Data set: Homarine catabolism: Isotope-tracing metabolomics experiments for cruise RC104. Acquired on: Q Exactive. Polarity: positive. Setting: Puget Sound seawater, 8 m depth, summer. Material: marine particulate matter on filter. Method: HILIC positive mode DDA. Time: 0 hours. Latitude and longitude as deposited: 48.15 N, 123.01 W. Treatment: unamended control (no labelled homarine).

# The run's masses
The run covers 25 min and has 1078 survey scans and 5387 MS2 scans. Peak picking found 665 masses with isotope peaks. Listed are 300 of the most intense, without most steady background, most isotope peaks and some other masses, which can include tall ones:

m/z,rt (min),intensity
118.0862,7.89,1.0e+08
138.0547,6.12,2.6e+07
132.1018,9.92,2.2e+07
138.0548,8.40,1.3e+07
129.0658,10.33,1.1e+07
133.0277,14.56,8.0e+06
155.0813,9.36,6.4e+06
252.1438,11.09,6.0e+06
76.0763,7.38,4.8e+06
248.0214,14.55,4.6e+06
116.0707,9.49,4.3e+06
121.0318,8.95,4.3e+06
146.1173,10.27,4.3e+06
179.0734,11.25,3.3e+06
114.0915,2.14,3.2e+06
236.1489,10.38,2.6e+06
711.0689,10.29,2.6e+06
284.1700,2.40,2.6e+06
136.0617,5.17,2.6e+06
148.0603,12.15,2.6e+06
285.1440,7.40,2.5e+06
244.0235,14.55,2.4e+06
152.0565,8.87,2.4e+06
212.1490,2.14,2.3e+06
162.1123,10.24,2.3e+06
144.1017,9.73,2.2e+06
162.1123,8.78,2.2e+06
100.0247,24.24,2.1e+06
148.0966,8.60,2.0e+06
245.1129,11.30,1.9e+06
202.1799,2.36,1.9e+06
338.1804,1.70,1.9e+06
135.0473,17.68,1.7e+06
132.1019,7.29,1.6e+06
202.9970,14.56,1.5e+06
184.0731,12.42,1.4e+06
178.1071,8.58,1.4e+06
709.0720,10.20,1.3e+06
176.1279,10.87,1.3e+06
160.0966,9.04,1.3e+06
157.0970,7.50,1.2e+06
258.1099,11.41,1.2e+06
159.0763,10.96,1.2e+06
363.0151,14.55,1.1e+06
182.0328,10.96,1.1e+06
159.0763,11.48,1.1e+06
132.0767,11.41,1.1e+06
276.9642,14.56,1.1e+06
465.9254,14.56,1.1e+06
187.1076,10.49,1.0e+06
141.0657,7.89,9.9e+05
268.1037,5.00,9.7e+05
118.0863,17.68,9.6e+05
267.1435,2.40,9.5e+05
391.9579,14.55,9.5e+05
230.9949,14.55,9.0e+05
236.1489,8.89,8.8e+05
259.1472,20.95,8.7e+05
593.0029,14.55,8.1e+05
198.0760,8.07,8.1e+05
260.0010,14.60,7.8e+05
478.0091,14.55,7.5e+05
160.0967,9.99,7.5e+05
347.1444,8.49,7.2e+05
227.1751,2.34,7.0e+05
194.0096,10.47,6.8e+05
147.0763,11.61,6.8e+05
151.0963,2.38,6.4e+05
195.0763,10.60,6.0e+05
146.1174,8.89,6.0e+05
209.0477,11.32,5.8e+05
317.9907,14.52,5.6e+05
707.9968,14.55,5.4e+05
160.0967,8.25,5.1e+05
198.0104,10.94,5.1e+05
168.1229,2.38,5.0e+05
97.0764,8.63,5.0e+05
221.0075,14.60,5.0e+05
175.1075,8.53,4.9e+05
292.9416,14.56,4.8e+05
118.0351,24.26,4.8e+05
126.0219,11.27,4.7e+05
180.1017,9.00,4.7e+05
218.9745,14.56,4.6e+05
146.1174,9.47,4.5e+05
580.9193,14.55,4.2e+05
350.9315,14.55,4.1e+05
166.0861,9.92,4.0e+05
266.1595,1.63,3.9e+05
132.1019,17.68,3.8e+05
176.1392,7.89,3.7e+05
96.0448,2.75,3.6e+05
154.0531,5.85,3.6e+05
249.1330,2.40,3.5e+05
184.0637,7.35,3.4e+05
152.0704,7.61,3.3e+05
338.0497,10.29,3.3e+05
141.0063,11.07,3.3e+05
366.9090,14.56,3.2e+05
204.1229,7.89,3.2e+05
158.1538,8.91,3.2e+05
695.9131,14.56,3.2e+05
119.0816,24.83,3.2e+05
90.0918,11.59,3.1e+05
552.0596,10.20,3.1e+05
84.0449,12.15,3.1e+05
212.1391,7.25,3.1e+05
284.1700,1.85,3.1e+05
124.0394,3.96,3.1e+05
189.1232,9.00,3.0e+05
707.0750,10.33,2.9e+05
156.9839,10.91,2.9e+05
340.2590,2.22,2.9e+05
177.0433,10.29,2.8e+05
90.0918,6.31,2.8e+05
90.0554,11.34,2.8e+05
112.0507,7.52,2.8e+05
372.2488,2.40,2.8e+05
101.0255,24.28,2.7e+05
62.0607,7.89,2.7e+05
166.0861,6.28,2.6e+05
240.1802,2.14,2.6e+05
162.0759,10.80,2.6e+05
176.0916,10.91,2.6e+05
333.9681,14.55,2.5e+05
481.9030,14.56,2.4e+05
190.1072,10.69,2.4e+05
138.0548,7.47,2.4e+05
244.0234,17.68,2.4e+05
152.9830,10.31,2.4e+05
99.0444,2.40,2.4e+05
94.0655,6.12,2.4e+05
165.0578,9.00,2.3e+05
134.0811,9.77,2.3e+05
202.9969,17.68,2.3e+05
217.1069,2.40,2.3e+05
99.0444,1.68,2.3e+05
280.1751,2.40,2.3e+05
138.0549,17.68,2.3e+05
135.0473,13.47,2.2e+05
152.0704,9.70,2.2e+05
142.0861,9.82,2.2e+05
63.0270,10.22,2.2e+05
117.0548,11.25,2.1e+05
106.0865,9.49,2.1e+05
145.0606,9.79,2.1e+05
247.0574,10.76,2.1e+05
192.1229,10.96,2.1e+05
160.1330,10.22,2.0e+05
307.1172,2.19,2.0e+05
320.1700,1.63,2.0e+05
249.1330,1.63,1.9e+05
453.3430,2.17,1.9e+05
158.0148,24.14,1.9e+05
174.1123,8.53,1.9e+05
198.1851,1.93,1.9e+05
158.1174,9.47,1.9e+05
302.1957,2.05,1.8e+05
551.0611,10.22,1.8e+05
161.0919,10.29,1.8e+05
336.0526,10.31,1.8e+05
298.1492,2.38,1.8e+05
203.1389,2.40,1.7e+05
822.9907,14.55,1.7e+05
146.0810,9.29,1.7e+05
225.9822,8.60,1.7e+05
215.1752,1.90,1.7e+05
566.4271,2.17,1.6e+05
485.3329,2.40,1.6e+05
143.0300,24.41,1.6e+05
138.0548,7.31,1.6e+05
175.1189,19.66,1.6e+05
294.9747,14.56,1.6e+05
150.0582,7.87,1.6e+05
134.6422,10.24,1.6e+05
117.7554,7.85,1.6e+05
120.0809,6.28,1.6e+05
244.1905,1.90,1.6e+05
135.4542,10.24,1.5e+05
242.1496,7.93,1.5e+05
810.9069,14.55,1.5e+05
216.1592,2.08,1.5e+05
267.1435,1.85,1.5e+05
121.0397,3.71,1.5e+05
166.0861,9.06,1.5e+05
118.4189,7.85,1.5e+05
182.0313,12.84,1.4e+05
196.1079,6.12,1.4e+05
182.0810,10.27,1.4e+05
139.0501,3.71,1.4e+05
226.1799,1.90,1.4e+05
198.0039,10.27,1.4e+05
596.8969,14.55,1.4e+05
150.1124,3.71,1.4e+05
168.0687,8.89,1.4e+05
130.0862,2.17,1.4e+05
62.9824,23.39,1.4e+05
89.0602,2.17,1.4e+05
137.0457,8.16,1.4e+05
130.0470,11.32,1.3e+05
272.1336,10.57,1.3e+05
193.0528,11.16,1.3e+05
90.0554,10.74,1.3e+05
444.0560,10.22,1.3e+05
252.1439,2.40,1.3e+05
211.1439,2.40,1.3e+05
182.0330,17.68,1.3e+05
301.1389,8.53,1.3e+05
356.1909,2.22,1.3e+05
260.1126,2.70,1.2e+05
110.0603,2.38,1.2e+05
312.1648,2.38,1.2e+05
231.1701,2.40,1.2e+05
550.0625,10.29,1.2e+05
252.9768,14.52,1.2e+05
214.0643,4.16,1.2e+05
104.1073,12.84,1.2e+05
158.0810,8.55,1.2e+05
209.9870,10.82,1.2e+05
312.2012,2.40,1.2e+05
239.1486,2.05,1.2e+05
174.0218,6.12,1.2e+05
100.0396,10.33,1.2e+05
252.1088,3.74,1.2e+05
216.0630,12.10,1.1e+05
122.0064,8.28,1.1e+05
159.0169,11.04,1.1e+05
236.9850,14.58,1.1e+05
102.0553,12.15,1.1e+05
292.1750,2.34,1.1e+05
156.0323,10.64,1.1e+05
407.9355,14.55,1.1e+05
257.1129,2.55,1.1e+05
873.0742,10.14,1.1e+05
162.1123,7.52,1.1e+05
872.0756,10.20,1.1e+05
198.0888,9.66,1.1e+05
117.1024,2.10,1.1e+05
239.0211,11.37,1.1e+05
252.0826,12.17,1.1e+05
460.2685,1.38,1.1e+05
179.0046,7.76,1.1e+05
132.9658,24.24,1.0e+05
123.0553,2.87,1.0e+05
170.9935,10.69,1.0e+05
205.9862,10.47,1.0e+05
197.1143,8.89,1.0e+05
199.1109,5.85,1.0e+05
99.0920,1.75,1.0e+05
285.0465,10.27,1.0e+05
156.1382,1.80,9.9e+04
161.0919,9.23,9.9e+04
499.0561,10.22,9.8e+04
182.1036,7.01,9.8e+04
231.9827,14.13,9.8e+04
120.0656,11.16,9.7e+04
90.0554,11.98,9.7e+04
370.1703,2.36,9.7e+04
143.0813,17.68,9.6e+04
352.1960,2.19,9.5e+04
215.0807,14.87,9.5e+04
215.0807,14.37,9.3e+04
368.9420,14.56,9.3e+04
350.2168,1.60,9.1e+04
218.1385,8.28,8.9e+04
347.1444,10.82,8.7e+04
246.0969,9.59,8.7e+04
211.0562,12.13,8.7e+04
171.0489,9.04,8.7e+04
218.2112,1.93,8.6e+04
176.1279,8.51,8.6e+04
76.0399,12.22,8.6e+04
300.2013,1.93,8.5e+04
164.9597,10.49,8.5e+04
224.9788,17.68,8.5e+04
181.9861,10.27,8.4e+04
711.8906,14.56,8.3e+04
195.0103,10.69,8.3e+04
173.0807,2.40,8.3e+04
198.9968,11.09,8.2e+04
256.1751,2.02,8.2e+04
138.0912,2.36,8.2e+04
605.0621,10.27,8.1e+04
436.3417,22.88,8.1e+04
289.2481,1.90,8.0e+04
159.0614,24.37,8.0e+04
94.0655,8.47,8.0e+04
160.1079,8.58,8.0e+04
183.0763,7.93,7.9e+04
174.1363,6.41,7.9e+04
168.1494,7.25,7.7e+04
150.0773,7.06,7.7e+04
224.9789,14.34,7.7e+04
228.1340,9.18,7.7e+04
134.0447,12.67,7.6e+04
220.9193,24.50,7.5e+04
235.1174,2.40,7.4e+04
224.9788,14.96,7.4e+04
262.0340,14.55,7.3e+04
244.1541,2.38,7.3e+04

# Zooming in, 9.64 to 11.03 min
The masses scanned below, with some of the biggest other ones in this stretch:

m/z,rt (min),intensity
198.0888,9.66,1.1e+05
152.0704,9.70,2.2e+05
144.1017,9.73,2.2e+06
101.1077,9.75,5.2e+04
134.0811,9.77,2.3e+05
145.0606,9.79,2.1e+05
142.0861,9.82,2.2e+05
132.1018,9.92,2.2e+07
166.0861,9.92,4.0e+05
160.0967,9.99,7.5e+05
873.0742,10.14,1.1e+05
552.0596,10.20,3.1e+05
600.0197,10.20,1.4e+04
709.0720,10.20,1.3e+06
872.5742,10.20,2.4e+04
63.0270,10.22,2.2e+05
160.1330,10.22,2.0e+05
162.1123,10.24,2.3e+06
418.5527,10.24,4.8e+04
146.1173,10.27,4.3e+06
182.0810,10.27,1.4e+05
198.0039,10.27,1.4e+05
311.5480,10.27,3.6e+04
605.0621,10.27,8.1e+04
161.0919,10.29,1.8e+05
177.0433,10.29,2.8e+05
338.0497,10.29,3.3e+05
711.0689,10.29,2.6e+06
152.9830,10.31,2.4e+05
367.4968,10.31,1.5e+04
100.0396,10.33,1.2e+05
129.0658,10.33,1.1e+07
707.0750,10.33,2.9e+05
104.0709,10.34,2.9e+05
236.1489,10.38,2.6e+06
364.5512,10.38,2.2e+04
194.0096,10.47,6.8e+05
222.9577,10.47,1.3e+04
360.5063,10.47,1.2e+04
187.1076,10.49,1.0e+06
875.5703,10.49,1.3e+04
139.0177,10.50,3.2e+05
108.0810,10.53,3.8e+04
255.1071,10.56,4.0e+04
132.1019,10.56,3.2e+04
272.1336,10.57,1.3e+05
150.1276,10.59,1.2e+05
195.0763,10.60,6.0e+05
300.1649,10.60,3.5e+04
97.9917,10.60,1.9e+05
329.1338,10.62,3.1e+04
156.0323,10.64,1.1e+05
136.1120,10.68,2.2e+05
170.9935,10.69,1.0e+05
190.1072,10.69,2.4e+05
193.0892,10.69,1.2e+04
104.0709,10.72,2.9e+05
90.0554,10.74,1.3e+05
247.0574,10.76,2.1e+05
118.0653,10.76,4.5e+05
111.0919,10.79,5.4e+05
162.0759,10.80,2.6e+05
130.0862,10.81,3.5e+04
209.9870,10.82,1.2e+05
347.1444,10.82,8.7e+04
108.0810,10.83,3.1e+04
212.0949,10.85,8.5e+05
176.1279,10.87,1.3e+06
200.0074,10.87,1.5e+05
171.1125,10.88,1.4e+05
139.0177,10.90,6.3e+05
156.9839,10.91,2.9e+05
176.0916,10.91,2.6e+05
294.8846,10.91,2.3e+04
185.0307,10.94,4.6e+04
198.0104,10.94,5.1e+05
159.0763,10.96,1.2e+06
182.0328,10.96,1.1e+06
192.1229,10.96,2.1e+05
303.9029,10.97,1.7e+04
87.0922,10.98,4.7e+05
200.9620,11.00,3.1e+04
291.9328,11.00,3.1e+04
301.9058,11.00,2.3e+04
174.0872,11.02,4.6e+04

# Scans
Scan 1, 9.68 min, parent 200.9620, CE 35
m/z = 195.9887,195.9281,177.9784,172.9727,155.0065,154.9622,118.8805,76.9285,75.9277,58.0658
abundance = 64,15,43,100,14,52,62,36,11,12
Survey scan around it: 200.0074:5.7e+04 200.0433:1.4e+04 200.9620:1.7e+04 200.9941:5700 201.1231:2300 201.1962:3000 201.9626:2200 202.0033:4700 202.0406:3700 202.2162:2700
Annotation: Reads as inorganic or metal-containing ion. (p = 0.80)

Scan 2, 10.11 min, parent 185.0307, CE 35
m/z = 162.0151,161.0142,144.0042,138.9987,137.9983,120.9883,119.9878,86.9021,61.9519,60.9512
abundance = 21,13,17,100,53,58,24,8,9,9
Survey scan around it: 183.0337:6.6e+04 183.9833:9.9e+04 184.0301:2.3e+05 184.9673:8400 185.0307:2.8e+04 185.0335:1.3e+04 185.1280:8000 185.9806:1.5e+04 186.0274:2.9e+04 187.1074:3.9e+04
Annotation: No confident match or formula. The spectrum may be mixed.

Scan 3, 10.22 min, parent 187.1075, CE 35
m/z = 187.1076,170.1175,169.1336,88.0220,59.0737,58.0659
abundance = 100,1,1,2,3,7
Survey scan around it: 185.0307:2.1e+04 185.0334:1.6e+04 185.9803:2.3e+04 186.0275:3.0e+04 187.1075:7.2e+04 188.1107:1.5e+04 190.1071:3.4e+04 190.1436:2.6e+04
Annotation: Likely formula C8H15N2O3 ([M]+, ion C8H15N2O3+). (p = 0.75).
Peaks:
- 58.0659 C3H8N+
- 187.1076 precursor
Candidates for C8H15N2O3 [M]+, with the chance of each:
- 0.16 C[N+](C)(C)N1C(=O)CCC1C(=O)O (in silico)
- 0.84 other

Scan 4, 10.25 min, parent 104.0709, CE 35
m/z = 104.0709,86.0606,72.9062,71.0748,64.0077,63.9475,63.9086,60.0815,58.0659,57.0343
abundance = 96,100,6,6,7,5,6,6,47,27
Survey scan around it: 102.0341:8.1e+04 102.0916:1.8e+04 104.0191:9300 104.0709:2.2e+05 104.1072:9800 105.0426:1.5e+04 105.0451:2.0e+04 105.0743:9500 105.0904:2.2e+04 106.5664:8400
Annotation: Likely 3-aminoisobutanoic acid, CC(CN)C(=O)O (C4H9NO2, [M+H]+). (p = 0.78).
Peaks:
- 57.0343 C3H5O+
- 58.0659 C3H8N+
- 60.0815 C3H10N+
- 86.0606 C4H8NO+
- 104.0709 precursor
Candidates for C4H9NO2 [M+H]+, with the chance of each:
- 0.78 3-aminoisobutanoic acid, CC(CN)C(=O)O
- 0.22 other

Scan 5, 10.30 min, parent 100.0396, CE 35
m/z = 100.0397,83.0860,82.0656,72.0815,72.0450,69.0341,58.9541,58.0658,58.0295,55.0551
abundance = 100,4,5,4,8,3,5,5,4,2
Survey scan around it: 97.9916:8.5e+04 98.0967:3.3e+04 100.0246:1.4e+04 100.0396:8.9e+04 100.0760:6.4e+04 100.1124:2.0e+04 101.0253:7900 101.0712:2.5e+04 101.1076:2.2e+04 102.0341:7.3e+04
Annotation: Ion formula C4H6NO2+; adduct and structure open. May be an in-source fragment. The spectrum may be mixed.

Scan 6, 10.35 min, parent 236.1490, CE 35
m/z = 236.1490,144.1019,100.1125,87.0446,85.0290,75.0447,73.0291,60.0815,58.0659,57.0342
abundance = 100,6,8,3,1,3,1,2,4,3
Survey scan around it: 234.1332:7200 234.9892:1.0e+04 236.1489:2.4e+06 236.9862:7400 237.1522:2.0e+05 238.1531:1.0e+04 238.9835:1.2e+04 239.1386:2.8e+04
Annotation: Ion formula C10H22NO5+; adduct and structure open. (p = 0.96).
Peaks:
- 57.0342 C3H5O+
- 58.0659 C3H8N+
- 60.0815 C3H10N+
- 73.0291 C3H5O2+
- 75.0447 C3H7O2+
- 85.0290 C4H5O2+
- 87.0446 C4H7O2+
- 100.1125 C6H14N+
- 144.1019 C7H14NO2+
- 236.1490 precursor

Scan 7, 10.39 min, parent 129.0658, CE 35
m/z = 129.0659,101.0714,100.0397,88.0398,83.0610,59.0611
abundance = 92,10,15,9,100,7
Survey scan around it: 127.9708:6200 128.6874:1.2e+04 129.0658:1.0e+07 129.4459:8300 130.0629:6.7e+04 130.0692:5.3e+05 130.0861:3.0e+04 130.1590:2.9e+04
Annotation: Likely formula C5H8N2O2 ([M+H]+, ion C5H9N2O2+). (p = 0.85).
Peaks:
- 59.0611 C2H7N2+
- 83.0610 C4H7N2+
- 88.0398 C3H6NO2+
- 100.0397 C4H6NO2+
- 101.0714 C4H9N2O+
- 129.0659 precursor
Candidates for C5H8N2O2 [M+H]+, with the chance of each:
- 0.10 1,2,5,6-tetrahydropyrimidine-6-carboxylic acid, O=C(O)C1CC=NCN1
- 0.08 1,2,3,6-tetrahydropyrazine-2-carboxylic acid, O=C(O)C1CN=CCN1
- 0.82 other

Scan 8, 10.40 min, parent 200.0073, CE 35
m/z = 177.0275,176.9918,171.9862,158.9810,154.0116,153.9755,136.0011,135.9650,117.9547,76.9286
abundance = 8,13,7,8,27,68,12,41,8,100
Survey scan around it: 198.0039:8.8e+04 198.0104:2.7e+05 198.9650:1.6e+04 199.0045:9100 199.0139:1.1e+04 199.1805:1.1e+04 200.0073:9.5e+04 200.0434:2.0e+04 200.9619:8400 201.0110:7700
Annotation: Reads as inorganic or metal-containing ion. (p = 0.80)

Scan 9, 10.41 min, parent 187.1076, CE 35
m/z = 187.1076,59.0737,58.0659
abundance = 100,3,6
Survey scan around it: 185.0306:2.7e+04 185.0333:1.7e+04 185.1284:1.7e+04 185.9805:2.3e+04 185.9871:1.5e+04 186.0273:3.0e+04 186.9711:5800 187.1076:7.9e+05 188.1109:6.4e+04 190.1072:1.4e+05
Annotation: Likely formula C8H15N2O3 ([M]+, ion C8H15N2O3+). (p = 0.84).
Peaks:
- 58.0659 C3H8N+
- 187.1076 precursor
Candidates for C8H15N2O3 [M]+, with the chance of each:
- 0.17 C[N+](C)(C)N1C(=O)CCC1C(=O)O (in silico)
- 0.83 other

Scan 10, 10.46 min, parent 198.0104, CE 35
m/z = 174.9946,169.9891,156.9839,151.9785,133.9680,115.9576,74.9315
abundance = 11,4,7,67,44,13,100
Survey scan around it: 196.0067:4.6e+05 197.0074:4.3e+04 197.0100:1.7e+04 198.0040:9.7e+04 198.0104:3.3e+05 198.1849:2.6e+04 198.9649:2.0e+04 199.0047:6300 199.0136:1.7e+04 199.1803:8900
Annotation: Reads as inorganic or metal-containing ion. (p = 0.80)

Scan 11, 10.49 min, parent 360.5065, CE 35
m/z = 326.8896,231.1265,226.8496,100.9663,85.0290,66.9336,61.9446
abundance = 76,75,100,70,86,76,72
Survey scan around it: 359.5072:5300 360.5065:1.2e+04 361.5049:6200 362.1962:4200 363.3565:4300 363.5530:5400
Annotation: Reads as inorganic or metal-containing ion. (p = 0.65)

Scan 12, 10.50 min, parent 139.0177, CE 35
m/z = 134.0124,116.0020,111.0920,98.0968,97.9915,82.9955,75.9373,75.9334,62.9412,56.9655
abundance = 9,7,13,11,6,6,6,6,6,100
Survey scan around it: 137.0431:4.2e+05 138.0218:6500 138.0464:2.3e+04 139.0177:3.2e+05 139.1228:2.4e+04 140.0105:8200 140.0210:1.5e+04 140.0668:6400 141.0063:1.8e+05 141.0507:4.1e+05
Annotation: Reads as calcium adduct ion (CaC4H7N2O+). (p = 0.59)

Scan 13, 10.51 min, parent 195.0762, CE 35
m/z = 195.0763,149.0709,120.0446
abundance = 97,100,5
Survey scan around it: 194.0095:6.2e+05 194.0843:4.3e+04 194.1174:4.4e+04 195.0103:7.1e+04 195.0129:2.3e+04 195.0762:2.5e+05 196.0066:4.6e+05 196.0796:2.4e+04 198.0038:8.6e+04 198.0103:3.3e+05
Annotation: Likely formula C9H10N2O3 ([M+H]+, ion C9H11N2O3+). (p = 0.82).
Peaks:
- 120.0446 C7H6NO+
- 149.0709 C8H9N2O+
- 195.0763 precursor

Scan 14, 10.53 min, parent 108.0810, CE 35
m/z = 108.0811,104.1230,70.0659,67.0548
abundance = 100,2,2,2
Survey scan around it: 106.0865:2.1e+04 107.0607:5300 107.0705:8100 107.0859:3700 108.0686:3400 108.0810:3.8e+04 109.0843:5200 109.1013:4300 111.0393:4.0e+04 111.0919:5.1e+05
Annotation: Tentative composition C7H10N+. (p = 0.62).
Peaks:
- 67.0548 C5H7+
- 70.0659 C4H8N+
- 108.0811 precursor

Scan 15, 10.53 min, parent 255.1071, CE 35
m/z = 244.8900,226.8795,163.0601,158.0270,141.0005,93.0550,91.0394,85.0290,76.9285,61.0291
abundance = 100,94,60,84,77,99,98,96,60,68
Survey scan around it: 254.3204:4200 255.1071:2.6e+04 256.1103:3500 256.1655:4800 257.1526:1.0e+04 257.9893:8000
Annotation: Likely formula C9H18O8 ([M+H]+, ion C9H19O8+). Some main peaks are unassigned, so the spectrum may be mixed.

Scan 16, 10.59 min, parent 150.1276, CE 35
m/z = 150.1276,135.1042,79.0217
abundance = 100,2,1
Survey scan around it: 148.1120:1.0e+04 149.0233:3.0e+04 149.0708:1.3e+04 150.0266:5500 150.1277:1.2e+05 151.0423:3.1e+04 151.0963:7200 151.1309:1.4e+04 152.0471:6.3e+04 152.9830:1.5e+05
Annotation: Ion formula C10H16N+; adduct and structure open. A better scan would help confirm this. (p = 0.98).
Peaks:
- 135.1042 C9H13N+•
- 150.1276 precursor

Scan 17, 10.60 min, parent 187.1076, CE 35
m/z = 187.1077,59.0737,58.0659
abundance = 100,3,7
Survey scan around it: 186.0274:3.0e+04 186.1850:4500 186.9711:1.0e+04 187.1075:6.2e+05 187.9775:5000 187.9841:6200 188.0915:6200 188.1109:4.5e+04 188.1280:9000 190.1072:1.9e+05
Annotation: Likely formula C8H15N2O3 ([M]+, ion C8H15N2O3+). (p = 0.84).
Peaks:
- 58.0659 C3H8N+
- 187.1077 precursor
Candidates for C8H15N2O3 [M]+, with the chance of each:
- 0.17 C[N+](C)(C)N1C(=O)CCC1C(=O)O (in silico)
- 0.83 other

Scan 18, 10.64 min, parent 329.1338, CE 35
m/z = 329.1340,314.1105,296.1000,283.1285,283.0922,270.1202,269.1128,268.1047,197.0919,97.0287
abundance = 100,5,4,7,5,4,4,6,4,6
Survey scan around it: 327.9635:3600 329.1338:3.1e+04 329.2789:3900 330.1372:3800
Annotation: Ion formula C14H21N2O7+; adduct and structure open.

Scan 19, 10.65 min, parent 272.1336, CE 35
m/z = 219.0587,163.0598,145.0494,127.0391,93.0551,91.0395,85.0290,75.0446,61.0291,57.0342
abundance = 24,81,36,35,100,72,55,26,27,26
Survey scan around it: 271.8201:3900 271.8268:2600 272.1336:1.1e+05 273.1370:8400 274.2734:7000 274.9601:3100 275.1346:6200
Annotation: Tentatively 2-(alpha-galactosyl)glycerol, OCC(CO)OC1OC(CO)C(O)C(O)C1O or a related isomer (C9H18O8, [M+NH4]+). (p = 0.61).
Peaks:
- 57.0342 C3H5O+
- 61.0291 C2H5O2+
- 75.0446 C3H7O2+
- 85.0290 C4H5O2+
- 91.0395 C3H7O3+
- 93.0551 C3H9O3+
- 127.0391 C6H7O3+
- 145.0494 C6H9O4+
- 163.0598 C6H11O5+

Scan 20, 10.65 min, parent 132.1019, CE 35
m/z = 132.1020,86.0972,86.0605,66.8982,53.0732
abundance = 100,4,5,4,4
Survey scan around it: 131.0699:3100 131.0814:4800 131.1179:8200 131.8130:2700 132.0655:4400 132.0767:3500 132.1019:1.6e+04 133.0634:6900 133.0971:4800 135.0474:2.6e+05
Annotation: Likely formula C6H13NO2 ([M+H]+, ion C6H14NO2+). (p = 0.88).
Peaks:
- 86.0605 C4H8NO+
- 86.0972 C5H12N+
- 132.1020 precursor
Candidates for C6H13NO2 [M+H]+, with the chance of each:
- 0.11 Leucine, CC(C)CC(N)C(=O)O
- 0.04 Isoleucine, CCC(C)C(N)C(=O)O
- 0.85 other

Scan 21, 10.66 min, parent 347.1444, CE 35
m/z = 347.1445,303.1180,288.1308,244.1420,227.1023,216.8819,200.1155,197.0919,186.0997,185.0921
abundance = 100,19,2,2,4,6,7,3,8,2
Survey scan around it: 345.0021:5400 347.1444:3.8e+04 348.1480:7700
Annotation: Likely Porphyra-334, COC1=C(NC(C(=O)O)C(C)O)CC(O)(CO)CC1=NCC(=O)O (C14H22N2O8, [M+H]+). (p = 0.77). Class: Carboxylic acids and derivatives.
Peaks:
- 185.0921 C8H13N2O3+
- 197.0919 C9H13N2O3+
- 227.1023 C10H15N2O4+
- 347.1445 precursor
Candidates for C14H22N2O8 [M+H]+, with the chance of each:
- 0.77 Porphyra-334, COC1=C(NC(C(=O)O)C(C)O)CC(O)(CO)CC1=NCC(=O)O
- 0.23 other

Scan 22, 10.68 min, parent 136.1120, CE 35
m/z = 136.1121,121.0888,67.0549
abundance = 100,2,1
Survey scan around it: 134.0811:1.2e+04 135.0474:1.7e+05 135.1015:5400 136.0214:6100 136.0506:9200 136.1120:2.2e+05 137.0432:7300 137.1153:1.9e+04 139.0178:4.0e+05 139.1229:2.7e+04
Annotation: Ion formula C9H14N+; adduct and structure open. (p = 1.00).
Peaks:
- 67.0549 C5H7+
- 121.0888 C8H11N+•
- 136.1121 precursor

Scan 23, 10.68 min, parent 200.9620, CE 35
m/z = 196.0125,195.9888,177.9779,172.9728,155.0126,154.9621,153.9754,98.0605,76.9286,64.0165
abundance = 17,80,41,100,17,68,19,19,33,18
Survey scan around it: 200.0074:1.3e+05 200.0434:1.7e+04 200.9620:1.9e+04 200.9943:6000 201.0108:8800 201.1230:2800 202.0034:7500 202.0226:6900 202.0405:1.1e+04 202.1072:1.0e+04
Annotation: Reads as inorganic or metal-containing ion. (p = 0.80) The spectrum may be mixed.

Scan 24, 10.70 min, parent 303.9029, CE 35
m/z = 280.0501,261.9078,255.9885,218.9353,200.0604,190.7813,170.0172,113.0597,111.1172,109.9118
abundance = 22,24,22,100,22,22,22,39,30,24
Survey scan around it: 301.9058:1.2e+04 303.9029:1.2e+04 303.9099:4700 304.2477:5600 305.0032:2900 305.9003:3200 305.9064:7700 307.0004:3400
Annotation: Reads as inorganic or metal-containing ion. (p = 0.65)

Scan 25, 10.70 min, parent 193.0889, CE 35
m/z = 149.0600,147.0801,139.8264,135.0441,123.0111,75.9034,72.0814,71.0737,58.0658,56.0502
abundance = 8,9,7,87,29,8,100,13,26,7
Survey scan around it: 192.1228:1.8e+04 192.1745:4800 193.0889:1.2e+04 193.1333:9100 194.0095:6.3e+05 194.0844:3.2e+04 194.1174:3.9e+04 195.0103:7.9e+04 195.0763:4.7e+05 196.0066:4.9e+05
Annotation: Ion formula C8H17O3S+; adduct and structure open. A better scan would help confirm this. Some main peaks are unassigned, so the spectrum may be mixed.

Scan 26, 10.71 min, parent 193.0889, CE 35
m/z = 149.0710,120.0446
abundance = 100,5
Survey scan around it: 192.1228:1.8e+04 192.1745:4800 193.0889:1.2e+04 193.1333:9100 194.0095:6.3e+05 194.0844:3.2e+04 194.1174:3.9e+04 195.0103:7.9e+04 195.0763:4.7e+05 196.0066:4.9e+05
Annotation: Ion formula C8H17O3S+; adduct and structure open. A better scan would help confirm this. Some main peaks are unassigned, so the spectrum may be mixed.

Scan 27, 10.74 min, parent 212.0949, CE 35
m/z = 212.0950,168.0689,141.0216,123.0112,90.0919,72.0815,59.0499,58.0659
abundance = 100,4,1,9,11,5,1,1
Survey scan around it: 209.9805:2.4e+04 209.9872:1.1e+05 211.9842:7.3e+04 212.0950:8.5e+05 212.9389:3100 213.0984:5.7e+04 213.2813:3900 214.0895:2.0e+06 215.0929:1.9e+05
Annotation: Ion formula C7H18NO4S+; adduct and structure open. (p = 1.00).
Peaks:
- 58.0659 C3H8N+
- 59.0499 C3H7O+
- 72.0815 C4H10N+
- 90.0919 C4H12NO+
- 123.0112 C3H7O3S+
- 141.0216 C3H9O4S+
- 168.0689 C5H14NO3S+
- 212.0950 precursor

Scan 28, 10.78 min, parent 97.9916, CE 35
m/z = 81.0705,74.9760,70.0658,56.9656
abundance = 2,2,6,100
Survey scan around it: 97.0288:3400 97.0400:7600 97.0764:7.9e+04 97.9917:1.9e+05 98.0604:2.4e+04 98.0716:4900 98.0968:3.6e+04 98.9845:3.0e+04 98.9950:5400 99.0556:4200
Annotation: Reads as inorganic or metal-containing ion. (p = 0.80)

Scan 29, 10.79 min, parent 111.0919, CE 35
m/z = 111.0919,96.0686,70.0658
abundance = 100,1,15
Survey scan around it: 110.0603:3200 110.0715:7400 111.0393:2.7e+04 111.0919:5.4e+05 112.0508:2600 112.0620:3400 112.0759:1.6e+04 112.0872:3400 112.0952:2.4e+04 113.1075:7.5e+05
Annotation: Ion formula C6H11N2+; adduct and structure open. (p = 0.99).
Peaks:
- 70.0658 C4H8N+
- 111.0919 precursor

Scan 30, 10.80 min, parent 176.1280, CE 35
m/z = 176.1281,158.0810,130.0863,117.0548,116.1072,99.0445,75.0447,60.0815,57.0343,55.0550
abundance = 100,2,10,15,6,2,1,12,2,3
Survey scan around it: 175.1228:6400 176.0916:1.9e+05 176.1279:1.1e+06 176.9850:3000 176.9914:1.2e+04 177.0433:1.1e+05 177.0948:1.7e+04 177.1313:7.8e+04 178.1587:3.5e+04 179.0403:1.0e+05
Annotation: Ion formula C8H18NO3+; adduct and structure open. (p = 1.00).
Peaks:
- 55.0550 C4H7+
- 57.0343 C3H5O+
- 60.0815 C3H10N+
- 75.0447 C3H7O2+
- 99.0445 C5H7O2+
- 116.1072 C6H14NO+
- 117.0548 C5H9O3+
- 130.0863 C6H12NO2+
- 176.1281 precursor

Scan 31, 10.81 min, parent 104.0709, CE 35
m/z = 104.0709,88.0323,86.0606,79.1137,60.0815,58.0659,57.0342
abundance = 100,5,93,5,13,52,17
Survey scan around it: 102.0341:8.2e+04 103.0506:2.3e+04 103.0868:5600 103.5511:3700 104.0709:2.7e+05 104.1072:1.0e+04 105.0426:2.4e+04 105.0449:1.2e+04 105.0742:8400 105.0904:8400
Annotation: Likely 3-aminoisobutanoic acid, CC(CN)C(=O)O (C4H9NO2, [M+H]+). (p = 0.79).
Peaks:
- 57.0342 C3H5O+
- 58.0659 C3H8N+
- 60.0815 C3H10N+
- 86.0606 C4H8NO+
- 104.0709 precursor
Candidates for C4H9NO2 [M+H]+, with the chance of each:
- 0.79 3-aminoisobutanoic acid, CC(CN)C(=O)O
- 0.21 other

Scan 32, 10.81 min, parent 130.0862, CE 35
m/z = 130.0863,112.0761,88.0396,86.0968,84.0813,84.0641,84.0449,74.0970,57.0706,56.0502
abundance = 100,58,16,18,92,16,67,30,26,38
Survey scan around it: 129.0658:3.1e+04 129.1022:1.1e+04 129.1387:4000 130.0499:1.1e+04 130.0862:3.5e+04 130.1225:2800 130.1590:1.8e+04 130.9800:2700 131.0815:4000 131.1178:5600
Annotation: Likely formula C6H11NO2 ([M+H]+, ion C6H12NO2+). A better scan would help confirm this. (p = 0.86).
Peaks:
- 56.0502 C3H6N+
- 57.0706 C4H9+
- 74.0970 C4H12N+
- 84.0449 C4H6NO+
- 84.0813 C5H10N+
- 86.0968 C5H12N+
- 88.0396 C3H6NO2+
- 112.0761 C6H10NO+
- 130.0863 precursor
Candidates for C6H11NO2 [M+H]+, with the chance of each:
- 0.29 N-(2-methylpropyl)-2-oxoacetamide, CC(C)CNC(=O)C=O
- 0.71 other

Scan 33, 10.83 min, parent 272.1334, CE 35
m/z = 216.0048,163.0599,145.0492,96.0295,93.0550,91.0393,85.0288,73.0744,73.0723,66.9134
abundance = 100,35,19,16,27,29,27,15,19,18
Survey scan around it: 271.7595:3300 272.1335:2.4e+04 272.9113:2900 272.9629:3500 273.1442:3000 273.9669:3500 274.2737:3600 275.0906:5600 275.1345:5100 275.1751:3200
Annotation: Tentative composition C9H22NO8+. A better scan would help confirm this.

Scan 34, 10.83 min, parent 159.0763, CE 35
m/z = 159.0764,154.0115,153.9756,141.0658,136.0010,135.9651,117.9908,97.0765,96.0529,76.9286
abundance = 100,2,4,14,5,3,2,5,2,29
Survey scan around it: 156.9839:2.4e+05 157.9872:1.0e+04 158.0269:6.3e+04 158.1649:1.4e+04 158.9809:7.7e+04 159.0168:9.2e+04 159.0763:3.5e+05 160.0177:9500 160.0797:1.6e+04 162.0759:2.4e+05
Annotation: Tentative composition C6H11N2O3+.

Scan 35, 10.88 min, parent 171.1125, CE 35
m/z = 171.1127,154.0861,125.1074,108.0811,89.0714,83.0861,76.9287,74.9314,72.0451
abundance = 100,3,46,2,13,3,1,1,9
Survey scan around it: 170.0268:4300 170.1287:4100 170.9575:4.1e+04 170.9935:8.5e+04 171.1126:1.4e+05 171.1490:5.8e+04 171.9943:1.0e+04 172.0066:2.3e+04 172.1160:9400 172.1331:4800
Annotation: Likely formula C8H14N2O2 ([M+H]+, ion C8H15N2O2+). (p = 0.85) The spectrum may be mixed.
Peaks:
- 72.0451 C3H6NO+
- 83.0861 C6H11+
- 89.0714 C3H9N2O+
- 125.1074 C7H13N2+
- 154.0861 C8H12NO2+
- 171.1127 precursor

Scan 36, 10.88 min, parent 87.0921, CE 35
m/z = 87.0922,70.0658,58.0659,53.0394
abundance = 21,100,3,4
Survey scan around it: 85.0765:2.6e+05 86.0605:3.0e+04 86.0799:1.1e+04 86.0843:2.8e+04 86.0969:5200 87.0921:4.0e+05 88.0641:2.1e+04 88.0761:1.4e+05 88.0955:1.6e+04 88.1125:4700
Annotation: Likely formula C4H10N2 ([M+H]+, ion C4H11N2+). (p = 0.85).
Peaks:
- 70.0658 C4H8N+
- 87.0922 precursor
Candidates for C4H10N2 [M+H]+, with the chance of each:
- 0.11 2-methylprop-1-ene-1,1-diamine, CC(C)=C(N)N
- 0.04 1-imino-2-methylpropan-2-amine, CC(C)(N)C=N
- 0.04 but-3-ene-1,1-diamine, C=CCC(N)N
- 0.04 2-(methylideneamino)propan-2-amine, C=NC(C)(C)N
- 0.03 pyrrolidin-3-amine, NC1CCNC1
- 0.74 other

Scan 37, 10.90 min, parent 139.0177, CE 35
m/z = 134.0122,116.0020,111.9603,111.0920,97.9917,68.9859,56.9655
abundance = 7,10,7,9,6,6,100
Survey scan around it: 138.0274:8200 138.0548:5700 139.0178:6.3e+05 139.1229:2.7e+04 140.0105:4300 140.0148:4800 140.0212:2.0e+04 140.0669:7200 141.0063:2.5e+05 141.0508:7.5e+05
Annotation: Reads as calcium adduct ion (CaC4H7N2O+). A better scan would help confirm this. (p = 0.91)

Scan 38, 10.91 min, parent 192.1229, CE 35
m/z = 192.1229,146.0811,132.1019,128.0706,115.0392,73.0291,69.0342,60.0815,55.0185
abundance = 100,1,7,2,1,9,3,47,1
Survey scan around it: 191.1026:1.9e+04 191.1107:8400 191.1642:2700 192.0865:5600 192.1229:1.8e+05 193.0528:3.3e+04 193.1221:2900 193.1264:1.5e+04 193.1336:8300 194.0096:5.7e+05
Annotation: Ion formula C8H18NO4+; adduct and structure open. (p = 0.97).
Peaks:
- 60.0815 C3H10N+
- 69.0342 C4H5O+
- 73.0291 C3H5O2+
- 132.1019 C6H14NO2+
- 192.1229 precursor
Candidates for C8H18NO4 [M]+, with the chance of each:
- 0.06 C[N+](C)(C)CC1OC(O)C(O)C1O (in silico)
- 0.05 C[N+](C)(C)CC(O)C(O)C(O)C=O (in silico)
- 0.89 other

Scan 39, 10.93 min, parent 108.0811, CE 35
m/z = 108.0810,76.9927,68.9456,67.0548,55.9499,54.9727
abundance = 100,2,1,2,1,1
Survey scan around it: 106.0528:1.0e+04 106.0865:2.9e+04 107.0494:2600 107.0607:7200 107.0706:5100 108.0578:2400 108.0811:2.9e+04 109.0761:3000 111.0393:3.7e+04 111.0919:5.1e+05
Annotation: Tentative composition C7H10N+. A better scan would help confirm this.

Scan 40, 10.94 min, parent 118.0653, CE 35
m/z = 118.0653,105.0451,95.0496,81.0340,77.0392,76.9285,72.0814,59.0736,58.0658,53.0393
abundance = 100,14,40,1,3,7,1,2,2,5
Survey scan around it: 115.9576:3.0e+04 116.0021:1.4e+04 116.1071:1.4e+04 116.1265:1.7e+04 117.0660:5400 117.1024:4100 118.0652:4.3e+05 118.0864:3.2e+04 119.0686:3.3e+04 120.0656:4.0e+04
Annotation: Tentative composition C8H8N+.

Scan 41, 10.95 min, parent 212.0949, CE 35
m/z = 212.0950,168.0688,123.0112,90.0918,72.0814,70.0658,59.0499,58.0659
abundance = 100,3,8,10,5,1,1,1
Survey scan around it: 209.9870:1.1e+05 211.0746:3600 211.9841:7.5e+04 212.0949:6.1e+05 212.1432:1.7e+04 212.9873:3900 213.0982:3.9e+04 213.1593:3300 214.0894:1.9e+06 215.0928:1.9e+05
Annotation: Ion formula C7H18NO4S+; adduct and structure open. (p = 1.00).
Peaks:
- 58.0659 C3H8N+
- 59.0499 C3H7O+
- 70.0658 C4H8N+
- 72.0814 C4H10N+
- 90.0918 C4H12NO+
- 123.0112 C3H7O3S+
- 168.0688 C5H14NO3S+
- 212.0950 precursor

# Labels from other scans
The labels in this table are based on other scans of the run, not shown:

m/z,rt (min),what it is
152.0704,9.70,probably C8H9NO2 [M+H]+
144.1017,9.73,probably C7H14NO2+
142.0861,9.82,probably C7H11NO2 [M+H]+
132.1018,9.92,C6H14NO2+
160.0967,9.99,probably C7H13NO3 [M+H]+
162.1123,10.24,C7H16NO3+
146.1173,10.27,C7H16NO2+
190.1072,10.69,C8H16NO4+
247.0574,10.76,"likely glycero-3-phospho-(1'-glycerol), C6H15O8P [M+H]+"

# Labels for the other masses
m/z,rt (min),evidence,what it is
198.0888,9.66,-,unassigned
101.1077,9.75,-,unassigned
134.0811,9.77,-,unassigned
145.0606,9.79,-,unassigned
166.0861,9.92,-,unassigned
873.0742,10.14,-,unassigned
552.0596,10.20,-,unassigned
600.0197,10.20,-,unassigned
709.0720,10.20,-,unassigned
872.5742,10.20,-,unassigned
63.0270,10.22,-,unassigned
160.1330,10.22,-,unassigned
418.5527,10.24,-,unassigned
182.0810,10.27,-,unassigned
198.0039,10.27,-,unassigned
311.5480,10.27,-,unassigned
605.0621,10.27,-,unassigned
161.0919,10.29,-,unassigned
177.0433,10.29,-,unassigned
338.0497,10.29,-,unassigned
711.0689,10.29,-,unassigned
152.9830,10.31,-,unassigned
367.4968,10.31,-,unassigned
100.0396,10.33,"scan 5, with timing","C4H6NO2+, probably an in-source fragment of the molecule that gives 129.0658 (C5H8N2O2)"
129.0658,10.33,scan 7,probably C5H8N2O2 [M+H]+
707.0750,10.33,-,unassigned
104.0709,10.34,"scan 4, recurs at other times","likely 3-aminoisobutanoic acid, C4H9NO2 [M+H]+ (perhaps background, or a peak's tail)"
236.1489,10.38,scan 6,C10H22NO5+
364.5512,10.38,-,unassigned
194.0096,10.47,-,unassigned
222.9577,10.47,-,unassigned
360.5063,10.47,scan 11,probably an inorganic or metal-containing ion
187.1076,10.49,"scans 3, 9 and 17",probably C8H15N2O3 [M]+
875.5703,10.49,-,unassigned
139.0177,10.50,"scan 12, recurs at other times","probably a calcium adduct ion (perhaps background, or a peak's tail)"
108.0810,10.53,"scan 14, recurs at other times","tentatively C7H10N+ (perhaps background, or a peak's tail)"
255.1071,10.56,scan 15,probably C9H18O8 [M+H]+ (the spectrum may be mixed)
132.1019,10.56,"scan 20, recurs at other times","probably C6H13NO2 [M+H]+ (perhaps background, or a peak's tail)"
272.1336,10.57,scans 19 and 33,"tentatively 2-(alpha-galactosyl)glycerol or an isomer, C9H18O8 [M+NH4]+"
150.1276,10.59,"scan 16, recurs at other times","probably C10H16N+ (perhaps background, or a peak's tail)"
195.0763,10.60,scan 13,probably C9H10N2O3 [M+H]+
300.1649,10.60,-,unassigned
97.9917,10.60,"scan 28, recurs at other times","probably an inorganic or metal-containing ion (perhaps background, or a peak's tail)"
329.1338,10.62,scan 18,probably C14H21N2O7+
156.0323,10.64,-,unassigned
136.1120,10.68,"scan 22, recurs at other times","C9H14N+ (perhaps background, or a peak's tail)"
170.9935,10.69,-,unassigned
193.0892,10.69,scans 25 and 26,probably C8H17O3S+ (the spectrum may be mixed)
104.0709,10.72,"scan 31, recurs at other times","likely 3-aminoisobutanoic acid, C4H9NO2 [M+H]+ (perhaps background, or a peak's tail)"
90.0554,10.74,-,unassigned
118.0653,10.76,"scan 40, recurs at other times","tentatively C8H8N+ (perhaps background, or a peak's tail)"
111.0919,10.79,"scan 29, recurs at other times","C6H11N2+ (perhaps background, or a peak's tail)"
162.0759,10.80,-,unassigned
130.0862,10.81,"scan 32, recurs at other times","probably C6H11NO2 [M+H]+ (perhaps background, or a peak's tail)"
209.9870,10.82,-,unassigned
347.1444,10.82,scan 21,"likely Porphyra-334, C14H22N2O8 [M+H]+"
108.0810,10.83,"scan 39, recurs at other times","tentatively C7H10N+ (perhaps background, or a peak's tail)"
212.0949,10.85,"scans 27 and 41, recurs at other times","C7H18NO4S+ (perhaps background, or a peak's tail)"
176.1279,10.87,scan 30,C8H18NO3+
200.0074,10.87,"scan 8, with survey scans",probably an isotope peak of 198.0104
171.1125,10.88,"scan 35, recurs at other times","probably C8H14N2O2 [M+H]+ (the spectrum may be mixed) (perhaps background, or a peak's tail)"
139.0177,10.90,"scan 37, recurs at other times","probably a calcium adduct ion (perhaps background, or a peak's tail)"
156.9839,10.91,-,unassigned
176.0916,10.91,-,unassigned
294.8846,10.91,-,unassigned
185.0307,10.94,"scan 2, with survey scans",probably an isotope peak of 182.0328
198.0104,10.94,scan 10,probably an inorganic or metal-containing ion
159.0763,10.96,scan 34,tentatively C6H11N2O3+
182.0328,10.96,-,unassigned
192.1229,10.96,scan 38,C8H18NO4+
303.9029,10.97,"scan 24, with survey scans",probably an isotope peak of 301.9058
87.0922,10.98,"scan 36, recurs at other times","probably C4H10N2 [M+H]+ (perhaps background, or a peak's tail)"
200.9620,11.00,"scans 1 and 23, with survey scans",probably an isotope peak of 198.9649
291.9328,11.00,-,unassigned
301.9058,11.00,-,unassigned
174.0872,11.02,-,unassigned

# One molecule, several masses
- At 10.33 min, 2 masses probably come from one molecule, C5H8N2O2: 129.0658 [M+H]+ and 100.0396 fragment.